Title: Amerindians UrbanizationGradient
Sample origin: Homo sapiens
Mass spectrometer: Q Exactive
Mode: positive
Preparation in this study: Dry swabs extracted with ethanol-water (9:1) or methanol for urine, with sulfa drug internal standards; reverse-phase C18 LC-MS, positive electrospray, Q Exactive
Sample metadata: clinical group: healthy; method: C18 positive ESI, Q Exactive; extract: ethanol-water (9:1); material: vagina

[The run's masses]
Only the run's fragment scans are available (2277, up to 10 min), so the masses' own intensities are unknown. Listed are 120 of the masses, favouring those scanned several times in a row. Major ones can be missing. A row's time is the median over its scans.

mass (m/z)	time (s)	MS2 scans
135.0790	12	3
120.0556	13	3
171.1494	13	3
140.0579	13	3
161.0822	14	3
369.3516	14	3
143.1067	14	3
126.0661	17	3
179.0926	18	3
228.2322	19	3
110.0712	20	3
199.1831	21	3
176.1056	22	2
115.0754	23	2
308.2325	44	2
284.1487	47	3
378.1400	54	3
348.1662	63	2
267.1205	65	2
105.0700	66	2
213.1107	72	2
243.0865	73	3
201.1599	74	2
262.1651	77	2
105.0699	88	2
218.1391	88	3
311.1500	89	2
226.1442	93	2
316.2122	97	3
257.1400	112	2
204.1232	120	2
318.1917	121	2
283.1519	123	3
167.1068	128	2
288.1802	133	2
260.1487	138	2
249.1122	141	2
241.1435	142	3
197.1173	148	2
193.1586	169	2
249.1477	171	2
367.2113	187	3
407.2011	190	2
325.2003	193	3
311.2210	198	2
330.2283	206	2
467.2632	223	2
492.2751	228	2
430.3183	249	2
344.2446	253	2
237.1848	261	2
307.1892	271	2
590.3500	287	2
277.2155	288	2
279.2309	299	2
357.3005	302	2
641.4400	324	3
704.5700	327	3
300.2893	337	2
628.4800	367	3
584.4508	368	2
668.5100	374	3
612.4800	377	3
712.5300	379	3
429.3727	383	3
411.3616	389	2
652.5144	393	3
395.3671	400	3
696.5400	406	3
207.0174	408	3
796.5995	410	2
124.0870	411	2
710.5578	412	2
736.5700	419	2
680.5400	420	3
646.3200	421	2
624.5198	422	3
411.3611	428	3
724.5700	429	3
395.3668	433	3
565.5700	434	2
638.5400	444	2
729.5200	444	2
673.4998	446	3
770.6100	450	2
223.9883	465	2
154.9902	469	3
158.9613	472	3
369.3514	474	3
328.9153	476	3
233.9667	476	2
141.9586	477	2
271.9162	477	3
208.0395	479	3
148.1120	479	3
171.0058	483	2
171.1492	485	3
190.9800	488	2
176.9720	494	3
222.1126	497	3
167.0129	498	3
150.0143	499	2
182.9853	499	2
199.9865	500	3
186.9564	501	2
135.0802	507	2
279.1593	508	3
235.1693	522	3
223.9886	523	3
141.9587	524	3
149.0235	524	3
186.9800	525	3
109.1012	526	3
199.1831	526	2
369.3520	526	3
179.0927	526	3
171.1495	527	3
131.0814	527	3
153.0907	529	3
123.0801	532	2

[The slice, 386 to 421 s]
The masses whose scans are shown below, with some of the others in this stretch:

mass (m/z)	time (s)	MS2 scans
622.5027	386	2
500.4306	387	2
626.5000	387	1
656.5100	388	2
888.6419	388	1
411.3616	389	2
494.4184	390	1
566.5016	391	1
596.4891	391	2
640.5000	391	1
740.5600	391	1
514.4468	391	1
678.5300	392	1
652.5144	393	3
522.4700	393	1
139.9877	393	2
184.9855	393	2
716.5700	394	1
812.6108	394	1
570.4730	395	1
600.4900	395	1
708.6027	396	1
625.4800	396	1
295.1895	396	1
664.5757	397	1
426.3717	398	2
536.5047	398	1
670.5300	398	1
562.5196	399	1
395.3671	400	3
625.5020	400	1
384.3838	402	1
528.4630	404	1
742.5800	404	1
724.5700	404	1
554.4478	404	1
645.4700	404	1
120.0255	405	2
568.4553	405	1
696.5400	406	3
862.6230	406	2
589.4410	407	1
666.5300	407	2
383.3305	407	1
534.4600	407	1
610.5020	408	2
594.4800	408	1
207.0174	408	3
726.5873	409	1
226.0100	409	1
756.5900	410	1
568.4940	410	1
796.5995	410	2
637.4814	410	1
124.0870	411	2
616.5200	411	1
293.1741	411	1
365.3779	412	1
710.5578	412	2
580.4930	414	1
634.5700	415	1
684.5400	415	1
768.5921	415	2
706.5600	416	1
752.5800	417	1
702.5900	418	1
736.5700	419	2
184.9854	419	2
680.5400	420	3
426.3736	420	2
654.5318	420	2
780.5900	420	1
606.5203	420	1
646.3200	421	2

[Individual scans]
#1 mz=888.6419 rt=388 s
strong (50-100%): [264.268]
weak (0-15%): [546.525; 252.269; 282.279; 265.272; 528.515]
C48H90NO13+; most likely C48H89NO13 as [M+H]+. No structure assigned.
Peak formulas, by exact mass: m/z 546.525 C36H68NO2+; m/z 282.279 C18H36NO+; m/z 264.268 C18H34N+; m/z 252.269 C17H34N+

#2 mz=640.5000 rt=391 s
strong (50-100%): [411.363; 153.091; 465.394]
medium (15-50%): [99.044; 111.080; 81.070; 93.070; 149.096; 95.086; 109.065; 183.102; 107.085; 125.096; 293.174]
By mass alone: 149.096 C10H13O+, 107.085 C8H11+, 95.086 C7H11+, 93.070 C7H9+, 81.070 C6H9+. No formula scored well. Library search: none.

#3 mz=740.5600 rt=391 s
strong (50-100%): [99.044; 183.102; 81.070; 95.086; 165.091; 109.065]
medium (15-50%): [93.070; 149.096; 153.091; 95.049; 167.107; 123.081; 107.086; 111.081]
Ranked ion formulas (unconfirmed): C42H79NO7P+, score 0.76; C49H74NO4+, score 0.16. Top candidate: [M+H]+ of C42H78NO7P. If C42H79NO7P+: fragment formulas: 183.102 C10H15O3+, 167.107 C10H15O2+, 165.091 C10H13O2+, 153.091 C9H13O2+, 149.096 C10H13O+, 111.081 C7H11O+, 109.065 C7H9O+, 107.086 C8H11+, 99.044 C5H7O2+, 95.086 C7H11+, 95.049 C6H7O+, 93.070 C7H9+, 81.070 C6H9+. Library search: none.

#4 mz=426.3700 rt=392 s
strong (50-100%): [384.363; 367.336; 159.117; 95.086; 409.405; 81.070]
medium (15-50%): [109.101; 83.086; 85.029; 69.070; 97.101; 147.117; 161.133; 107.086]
By mass alone: 161.133 C12H17+, 159.117 C12H15+, 147.117 C11H15+, 109.101 C8H13+, 107.086 C8H11+, 97.101 C7H13+, 95.086 C7H11+, 85.029 C4H5O2+, 83.086 C6H11+, 81.070 C6H9+, 69.070 C5H9+. No formula scored well. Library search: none.

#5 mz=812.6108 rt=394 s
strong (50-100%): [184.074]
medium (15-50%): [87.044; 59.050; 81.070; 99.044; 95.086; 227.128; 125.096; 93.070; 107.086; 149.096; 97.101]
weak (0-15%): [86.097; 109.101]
Tentative composition C46H85NO8P+. The selected precursor is its M+2 isotope peak.

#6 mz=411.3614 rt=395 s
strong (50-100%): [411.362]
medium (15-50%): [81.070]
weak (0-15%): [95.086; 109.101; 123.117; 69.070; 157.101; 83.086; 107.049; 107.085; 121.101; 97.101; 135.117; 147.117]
The ion is C29H47O+.
Peak formulas, by exact mass: m/z 411.362 C29H47O+ (precursor); m/z 157.101 C12H13+; m/z 147.117 C11H15+; m/z 135.117 C10H15+; m/z 123.117 C9H15+; m/z 109.101 C8H13+; m/z 107.085 C8H11+; m/z 107.049 C7H7O+; m/z 97.101 C7H13+; m/z 95.086 C7H11+; m/z 83.086 C6H11+; m/z 81.070 C6H9+; m/z 69.070 C5H9+

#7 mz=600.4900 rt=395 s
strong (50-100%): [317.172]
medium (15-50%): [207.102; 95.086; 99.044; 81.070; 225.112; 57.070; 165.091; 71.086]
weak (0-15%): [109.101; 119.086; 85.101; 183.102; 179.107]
By mass alone: 119.086 C9H11+, 109.101 C8H13+, 95.086 C7H11+, 85.101 C6H13+, 81.070 C6H9+, 71.086 C5H11+, 57.070 C4H9+. No formula scored well. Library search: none.

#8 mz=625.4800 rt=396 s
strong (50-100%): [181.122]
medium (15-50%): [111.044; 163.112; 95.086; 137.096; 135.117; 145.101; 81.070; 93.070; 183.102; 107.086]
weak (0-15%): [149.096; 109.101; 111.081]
Tentative composition C38H66NaO5+. This ion alone may not settle the call.
Peak formulas, by exact mass: m/z 183.102 C10H15O3+; m/z 181.122 C11H17O2+; m/z 163.112 C11H15O+; m/z 149.096 C10H13O+; m/z 145.101 C11H13+; m/z 137.096 C9H13O+; m/z 135.117 C10H15+; m/z 111.081 C7H11O+; m/z 111.044 C6H7O2+; m/z 109.101 C8H13+; m/z 107.086 C8H11+; m/z 95.086 C7H11+; m/z 93.070 C7H9+; m/z 81.070 C6H9+

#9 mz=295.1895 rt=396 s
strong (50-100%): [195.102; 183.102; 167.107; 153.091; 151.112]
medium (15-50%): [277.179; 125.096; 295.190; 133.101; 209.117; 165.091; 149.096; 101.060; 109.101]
The ion is C17H27O4+.
Peak formulas, by exact mass: m/z 295.190 C17H27O4+ (precursor); m/z 277.179 C17H25O3+ (H2O lost); m/z 209.117 C12H17O3+ (C5H10O lost); m/z 195.102 C11H15O3+; m/z 183.102 C10H15O3+; m/z 167.107 C10H15O2+; m/z 165.091 C10H13O2+; m/z 153.091 C9H13O2+; m/z 151.112 C10H15O+; m/z 149.096 C10H13O+; m/z 109.101 C8H13+; m/z 101.060 C5H9O2+

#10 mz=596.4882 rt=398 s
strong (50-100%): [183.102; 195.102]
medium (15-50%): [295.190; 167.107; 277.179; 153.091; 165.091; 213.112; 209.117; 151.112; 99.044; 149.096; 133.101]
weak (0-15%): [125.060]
C35H66NO6+; most likely C35H62O6 as [M+NH4]+. No structure assigned.
Peak formulas, by exact mass: m/z 295.190 C17H27O4+; m/z 277.179 C17H25O3+; m/z 213.112 C11H17O4+; m/z 209.117 C12H17O3+; m/z 195.102 C11H15O3+; m/z 183.102 C10H15O3+; m/z 167.107 C10H15O2+; m/z 165.091 C10H13O2+; m/z 153.091 C9H13O2+; m/z 151.112 C10H15O+; m/z 149.096 C10H13O+; m/z 125.060 C7H9O2+; m/z 99.044 C5H7O2+

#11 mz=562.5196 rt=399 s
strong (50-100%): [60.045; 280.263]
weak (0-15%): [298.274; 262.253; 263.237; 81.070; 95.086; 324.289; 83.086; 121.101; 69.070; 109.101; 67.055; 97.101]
A weak lead: Cer 36:2;O3, C36H69NO4, [M+H-H2O]+.
Peak formulas, by exact mass: m/z 324.289 C20H38NO2+; m/z 298.274 C18H36NO2+; m/z 280.263 C18H34NO+; m/z 263.237 C18H31O+; m/z 262.253 C18H32N+; m/z 109.101 C8H13+; m/z 97.101 C7H13+; m/z 95.086 C7H11+; m/z 83.086 C6H11+; m/z 81.070 C6H9+; m/z 69.070 C5H9+; m/z 67.055 C5H7+; m/z 60.045 C2H6NO+

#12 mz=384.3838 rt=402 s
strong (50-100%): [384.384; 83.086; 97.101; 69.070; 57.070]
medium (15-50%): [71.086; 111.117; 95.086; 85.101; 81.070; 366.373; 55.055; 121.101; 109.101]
The ion is C24H50NO2+.
Peak formulas, by exact mass: m/z 384.384 C24H50NO2+ (precursor); m/z 366.373 C24H48NO+ (H2O lost); m/z 111.117 C8H15+; m/z 109.101 C8H13+; m/z 97.101 C7H13+; m/z 95.086 C7H11+; m/z 85.101 C6H13+; m/z 83.086 C6H11+; m/z 81.070 C6H9+; m/z 71.086 C5H11+; m/z 69.070 C5H9+; m/z 57.070 C4H9+; m/z 55.055 C4H7+

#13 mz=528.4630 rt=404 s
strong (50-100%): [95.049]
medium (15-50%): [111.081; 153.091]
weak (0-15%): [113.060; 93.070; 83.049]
Level 4: C31H62NO5+.
Peak formulas, by exact mass: m/z 153.091 C9H13O2+; m/z 113.060 C6H9O2+; m/z 111.081 C7H11O+; m/z 95.049 C6H7O+; m/z 93.070 C7H9+

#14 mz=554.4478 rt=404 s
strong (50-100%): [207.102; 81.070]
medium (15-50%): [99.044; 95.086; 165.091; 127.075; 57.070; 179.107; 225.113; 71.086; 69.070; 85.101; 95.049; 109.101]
By mass alone: 109.101 C8H13+, 95.086 C7H11+, 85.101 C6H13+, 81.070 C6H9+, 71.086 C5H11+, 69.070 C5H9+, 57.070 C4H9+. No formula scored well. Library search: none.

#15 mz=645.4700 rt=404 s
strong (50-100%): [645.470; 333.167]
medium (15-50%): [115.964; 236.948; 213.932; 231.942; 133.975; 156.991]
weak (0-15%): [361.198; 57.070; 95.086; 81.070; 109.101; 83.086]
C37H66NaO7+; most likely C37H66O7 as [M+Na]+. No structure assigned.

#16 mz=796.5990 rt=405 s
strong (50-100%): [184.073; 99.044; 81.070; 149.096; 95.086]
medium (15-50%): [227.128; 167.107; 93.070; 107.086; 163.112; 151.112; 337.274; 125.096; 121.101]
By mass alone: 107.086 C8H11+, 95.086 C7H11+, 93.070 C7H9+, 81.070 C6H9+. No formula scored well. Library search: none.

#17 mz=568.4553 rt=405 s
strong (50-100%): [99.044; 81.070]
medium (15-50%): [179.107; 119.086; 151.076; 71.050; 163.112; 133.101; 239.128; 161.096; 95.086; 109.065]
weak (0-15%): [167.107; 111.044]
Ranked ion formulas (unconfirmed): C33H62NO6+, score 0.55. Top candidate: [M+NH4]+ of C33H58O6. If C33H62NO6+: peaks explained: 239.128 C13H19O4+, 179.107 C11H15O2+, 167.107 C10H15O2+, 163.112 C11H15O+, 161.096 C11H13O+, 151.076 C9H11O2+, 119.086 C9H11+, 111.044 C6H7O2+, 109.065 C7H9O+, 99.044 C5H7O2+, 95.086 C7H11+, 81.070 C6H9+, 71.050 C4H7O+. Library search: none.

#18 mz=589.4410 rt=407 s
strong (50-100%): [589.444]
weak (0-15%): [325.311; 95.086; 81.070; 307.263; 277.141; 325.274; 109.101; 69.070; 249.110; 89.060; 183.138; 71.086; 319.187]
By mass alone: 109.101 C8H13+, 95.086 C7H11+, 89.060 C4H9O2+, 81.070 C6H9+, 71.086 C5H11+, 69.070 C5H9+. Possible markers: 89.060 (polyethylene glycol unit). Ranked ion formulas (unconfirmed): C31H61N2O8+, score 0.31. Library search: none.

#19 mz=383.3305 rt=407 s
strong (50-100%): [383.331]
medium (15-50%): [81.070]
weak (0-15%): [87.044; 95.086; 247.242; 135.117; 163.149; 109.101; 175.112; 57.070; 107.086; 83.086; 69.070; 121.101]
The ion is C27H43O+.
Peak formulas, by exact mass: m/z 383.331 C27H43O+ (precursor); m/z 247.242 C18H31+; m/z 175.112 C12H15O+; m/z 163.149 C12H19+; m/z 135.117 C10H15+; m/z 109.101 C8H13+; m/z 107.086 C8H11+; m/z 95.086 C7H11+; m/z 83.086 C6H11+; m/z 81.070 C6H9+; m/z 69.070 C5H9+; m/z 57.070 C4H9+
Candidates for C27H42O [M+H]+, with the chance of each: 3,5-cholestadien-7-one, CC(C)CCCC(C)C1CCC2C3C(=O)C=C4C=CCCC4(C)C3CCC12C (0.21); Cholest-4,6-Dien-3-One, CC(C)CCCC(C)C1CCC2C3C=CC4=CC(=O)CCC4(C)C3CCC12C (0.10); none of these (0.69)

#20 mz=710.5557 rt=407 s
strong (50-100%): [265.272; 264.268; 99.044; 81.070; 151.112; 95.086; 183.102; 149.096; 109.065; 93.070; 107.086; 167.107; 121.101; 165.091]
[M+H]+ of HexCer 18:1;O2/17:2, C41H75NO8 (rule-based lipid annotation).
Peak formulas, by exact mass: m/z 264.268 C18H34N+; m/z 183.102 C10H15O3+; m/z 167.107 C10H15O2+; m/z 165.091 C10H13O2+; m/z 151.112 C10H15O+; m/z 149.096 C10H13O+; m/z 109.065 C7H9O+; m/z 107.086 C8H11+; m/z 99.044 C5H7O2+; m/z 95.086 C7H11+; m/z 93.070 C7H9+; m/z 81.070 C6H9+

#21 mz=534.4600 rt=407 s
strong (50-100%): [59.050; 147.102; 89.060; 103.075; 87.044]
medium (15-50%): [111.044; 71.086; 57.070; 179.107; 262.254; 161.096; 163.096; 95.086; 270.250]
By mass alone: 111.044 C6H7O2+, 95.086 C7H11+, 89.060 C4H9O2+, 87.044 C4H7O2+, 71.086 C5H11+, 59.050 C3H7O+, 57.070 C4H9+. Possible markers: 89.060 (polyethylene glycol unit). No formula scored well. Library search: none.

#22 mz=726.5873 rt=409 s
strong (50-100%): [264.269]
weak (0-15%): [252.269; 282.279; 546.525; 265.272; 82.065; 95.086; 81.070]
[M+H]+ of HexCer 18:1;O2/18:1, C42H79NO8 (rule-based lipid annotation). Double-bond positions are not determined.
Peak formulas, by exact mass: m/z 546.525 C36H68NO2+; m/z 282.279 C18H36NO+; m/z 264.269 C18H34N+; m/z 252.269 C17H34N+

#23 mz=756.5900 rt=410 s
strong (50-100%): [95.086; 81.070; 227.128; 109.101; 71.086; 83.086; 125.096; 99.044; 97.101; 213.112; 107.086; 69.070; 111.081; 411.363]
Tentative composition C43H83NO7P+. This scan alone may not settle the call.
Peak formulas, by exact mass: m/z 411.363 C29H47O+; m/z 227.128 C12H19O4+; m/z 213.112 C11H17O4+; m/z 111.081 C7H11O+; m/z 109.101 C8H13+; m/z 107.086 C8H11+; m/z 99.044 C5H7O2+; m/z 97.101 C7H13+; m/z 95.086 C7H11+; m/z 83.086 C6H11+; m/z 81.070 C6H9+; m/z 71.086 C5H11+; m/z 69.070 C5H9+

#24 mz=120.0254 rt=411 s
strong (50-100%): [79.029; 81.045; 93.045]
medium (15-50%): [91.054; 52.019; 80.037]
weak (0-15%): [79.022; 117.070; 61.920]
No formula scored well. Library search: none.

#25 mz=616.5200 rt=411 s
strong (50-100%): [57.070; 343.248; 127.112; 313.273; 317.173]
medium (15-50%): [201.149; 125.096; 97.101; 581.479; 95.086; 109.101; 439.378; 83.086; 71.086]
By mass alone: 109.101 C8H13+, 97.101 C7H13+, 95.086 C7H11+, 83.086 C6H11+, 71.086 C5H11+, 57.070 C4H9+. No formula scored well. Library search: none.

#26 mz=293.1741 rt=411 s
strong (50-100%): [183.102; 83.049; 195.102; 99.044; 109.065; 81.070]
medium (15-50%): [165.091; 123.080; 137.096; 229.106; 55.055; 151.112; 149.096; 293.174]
The ion is C17H25O4+.
Peak formulas, by exact mass: m/z 293.174 C17H25O4+ (precursor); m/z 195.102 C11H15O3+ (C6H10O lost); m/z 183.102 C10H15O3+; m/z 165.091 C10H13O2+; m/z 151.112 C10H15O+; m/z 149.096 C10H13O+; m/z 137.096 C9H13O+; m/z 109.065 C7H9O+; m/z 99.044 C5H7O2+; m/z 83.049 C5H7O+; m/z 81.070 C6H9+; m/z 55.055 C4H7+

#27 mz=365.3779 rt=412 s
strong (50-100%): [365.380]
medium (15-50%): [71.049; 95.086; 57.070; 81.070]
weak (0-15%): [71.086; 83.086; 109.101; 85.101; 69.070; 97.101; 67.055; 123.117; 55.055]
Tentative composition C25H49O+.
Peak formulas, by exact mass: m/z 365.380 C25H49O+ (precursor); m/z 123.117 C9H15+; m/z 109.101 C8H13+; m/z 97.101 C7H13+; m/z 95.086 C7H11+; m/z 85.101 C6H13+; m/z 83.086 C6H11+; m/z 81.070 C6H9+; m/z 71.086 C5H11+; m/z 71.049 C4H7O+; m/z 69.070 C5H9+; m/z 67.055 C5H7+; m/z 57.070 C4H9+; m/z 55.055 C4H7+
Candidates for C25H48O [M+H]+, with the chance of each: CCCCCCCCCCCCCCCCCCCCCC=CC(C)=O (in silico) (0.08); CC=CC(=O)CCCCCCCCCCCCCCCCCCCCC (in silico) (0.04); none of these (0.88)

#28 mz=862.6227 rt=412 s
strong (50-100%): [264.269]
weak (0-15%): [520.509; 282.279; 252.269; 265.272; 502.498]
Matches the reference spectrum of Hex2Cer 18:1;O2/16:0: C46H87NO13, ion [M+H]+. Double-bond positions are not determined.
Peak formulas, by exact mass: m/z 520.509 C34H66NO2+; m/z 502.498 C34H64NO+; m/z 282.279 C18H36NO+; m/z 264.269 C18H34N+; m/z 252.269 C17H34N+

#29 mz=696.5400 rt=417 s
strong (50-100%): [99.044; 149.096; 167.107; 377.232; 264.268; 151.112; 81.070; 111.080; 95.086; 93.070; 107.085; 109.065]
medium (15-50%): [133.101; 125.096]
Lipid: HexCer 18:1;O2/16:2 (C40H73NO8, [M+H]+).
Peak formulas, by exact mass: m/z 377.232 C22H33O5+; m/z 264.268 C18H34N+; m/z 167.107 C10H15O2+; m/z 151.112 C10H15O+; m/z 149.096 C10H13O+; m/z 111.080 C7H11O+; m/z 109.065 C7H9O+; m/z 107.085 C8H11+; m/z 99.044 C5H7O2+; m/z 95.086 C7H11+; m/z 93.070 C7H9+; m/z 81.070 C6H9+

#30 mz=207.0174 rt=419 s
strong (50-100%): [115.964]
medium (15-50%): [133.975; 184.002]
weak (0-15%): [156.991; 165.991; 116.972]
Likely inorganic or metal-containing ion. This scan alone may not settle the call.

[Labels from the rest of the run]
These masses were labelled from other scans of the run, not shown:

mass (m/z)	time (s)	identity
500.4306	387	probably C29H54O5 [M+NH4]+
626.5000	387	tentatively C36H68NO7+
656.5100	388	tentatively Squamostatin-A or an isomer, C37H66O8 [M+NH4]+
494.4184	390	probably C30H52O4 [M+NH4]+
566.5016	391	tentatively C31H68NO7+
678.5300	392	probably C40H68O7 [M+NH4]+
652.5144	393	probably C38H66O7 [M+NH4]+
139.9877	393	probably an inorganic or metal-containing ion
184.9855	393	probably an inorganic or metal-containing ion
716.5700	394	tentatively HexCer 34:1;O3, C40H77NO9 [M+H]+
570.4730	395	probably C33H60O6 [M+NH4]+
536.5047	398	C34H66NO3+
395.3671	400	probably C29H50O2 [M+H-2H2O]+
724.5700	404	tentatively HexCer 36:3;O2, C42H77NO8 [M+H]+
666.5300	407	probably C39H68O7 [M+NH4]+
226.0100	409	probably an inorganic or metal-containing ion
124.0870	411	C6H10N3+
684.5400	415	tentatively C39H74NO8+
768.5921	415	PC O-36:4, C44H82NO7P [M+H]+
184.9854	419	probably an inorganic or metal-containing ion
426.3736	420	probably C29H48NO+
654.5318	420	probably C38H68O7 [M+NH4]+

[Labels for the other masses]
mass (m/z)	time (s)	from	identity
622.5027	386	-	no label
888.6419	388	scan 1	probably C48H89NO13 [M+H]+
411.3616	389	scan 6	C29H47O+
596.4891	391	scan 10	probably C35H62O6 [M+NH4]+
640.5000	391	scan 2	no label
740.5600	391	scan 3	no label
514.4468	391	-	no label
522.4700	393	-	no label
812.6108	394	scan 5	perhaps an isotope peak of C46H85NO8P+
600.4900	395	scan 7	no label
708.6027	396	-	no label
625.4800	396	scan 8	tentatively C38H66NaO5+
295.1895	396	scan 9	C17H27O4+
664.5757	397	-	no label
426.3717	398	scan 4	no label
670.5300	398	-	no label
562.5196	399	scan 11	tentatively Cer 36:2;O3, C36H69NO4 [M+H-H2O]+
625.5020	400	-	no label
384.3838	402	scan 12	C24H50NO2+
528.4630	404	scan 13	C31H62NO5+
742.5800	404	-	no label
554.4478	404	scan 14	no label
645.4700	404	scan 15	probably C37H66O7 [M+Na]+
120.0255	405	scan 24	no label
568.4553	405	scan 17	no label
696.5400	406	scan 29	HexCer 18:1;O2/16:2, C40H73NO8 [M+H]+
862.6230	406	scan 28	putatively Hex2Cer 18:1;O2/16:0, C46H87NO13 [M+H]+
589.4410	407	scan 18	no label
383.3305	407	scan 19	C27H43O+
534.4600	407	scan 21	no label
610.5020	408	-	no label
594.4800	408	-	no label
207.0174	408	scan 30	probably an inorganic or metal-containing ion
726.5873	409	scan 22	HexCer 18:1;O2/18:1, C42H79NO8 [M+H]+
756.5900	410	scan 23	tentatively C43H83NO7P+
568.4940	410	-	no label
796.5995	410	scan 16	no label
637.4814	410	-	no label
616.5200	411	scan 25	no label
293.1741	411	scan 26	C17H25O4+
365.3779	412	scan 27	tentatively C25H49O+
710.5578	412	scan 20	HexCer 18:1;O2/17:2, C41H75NO8 [M+H]+
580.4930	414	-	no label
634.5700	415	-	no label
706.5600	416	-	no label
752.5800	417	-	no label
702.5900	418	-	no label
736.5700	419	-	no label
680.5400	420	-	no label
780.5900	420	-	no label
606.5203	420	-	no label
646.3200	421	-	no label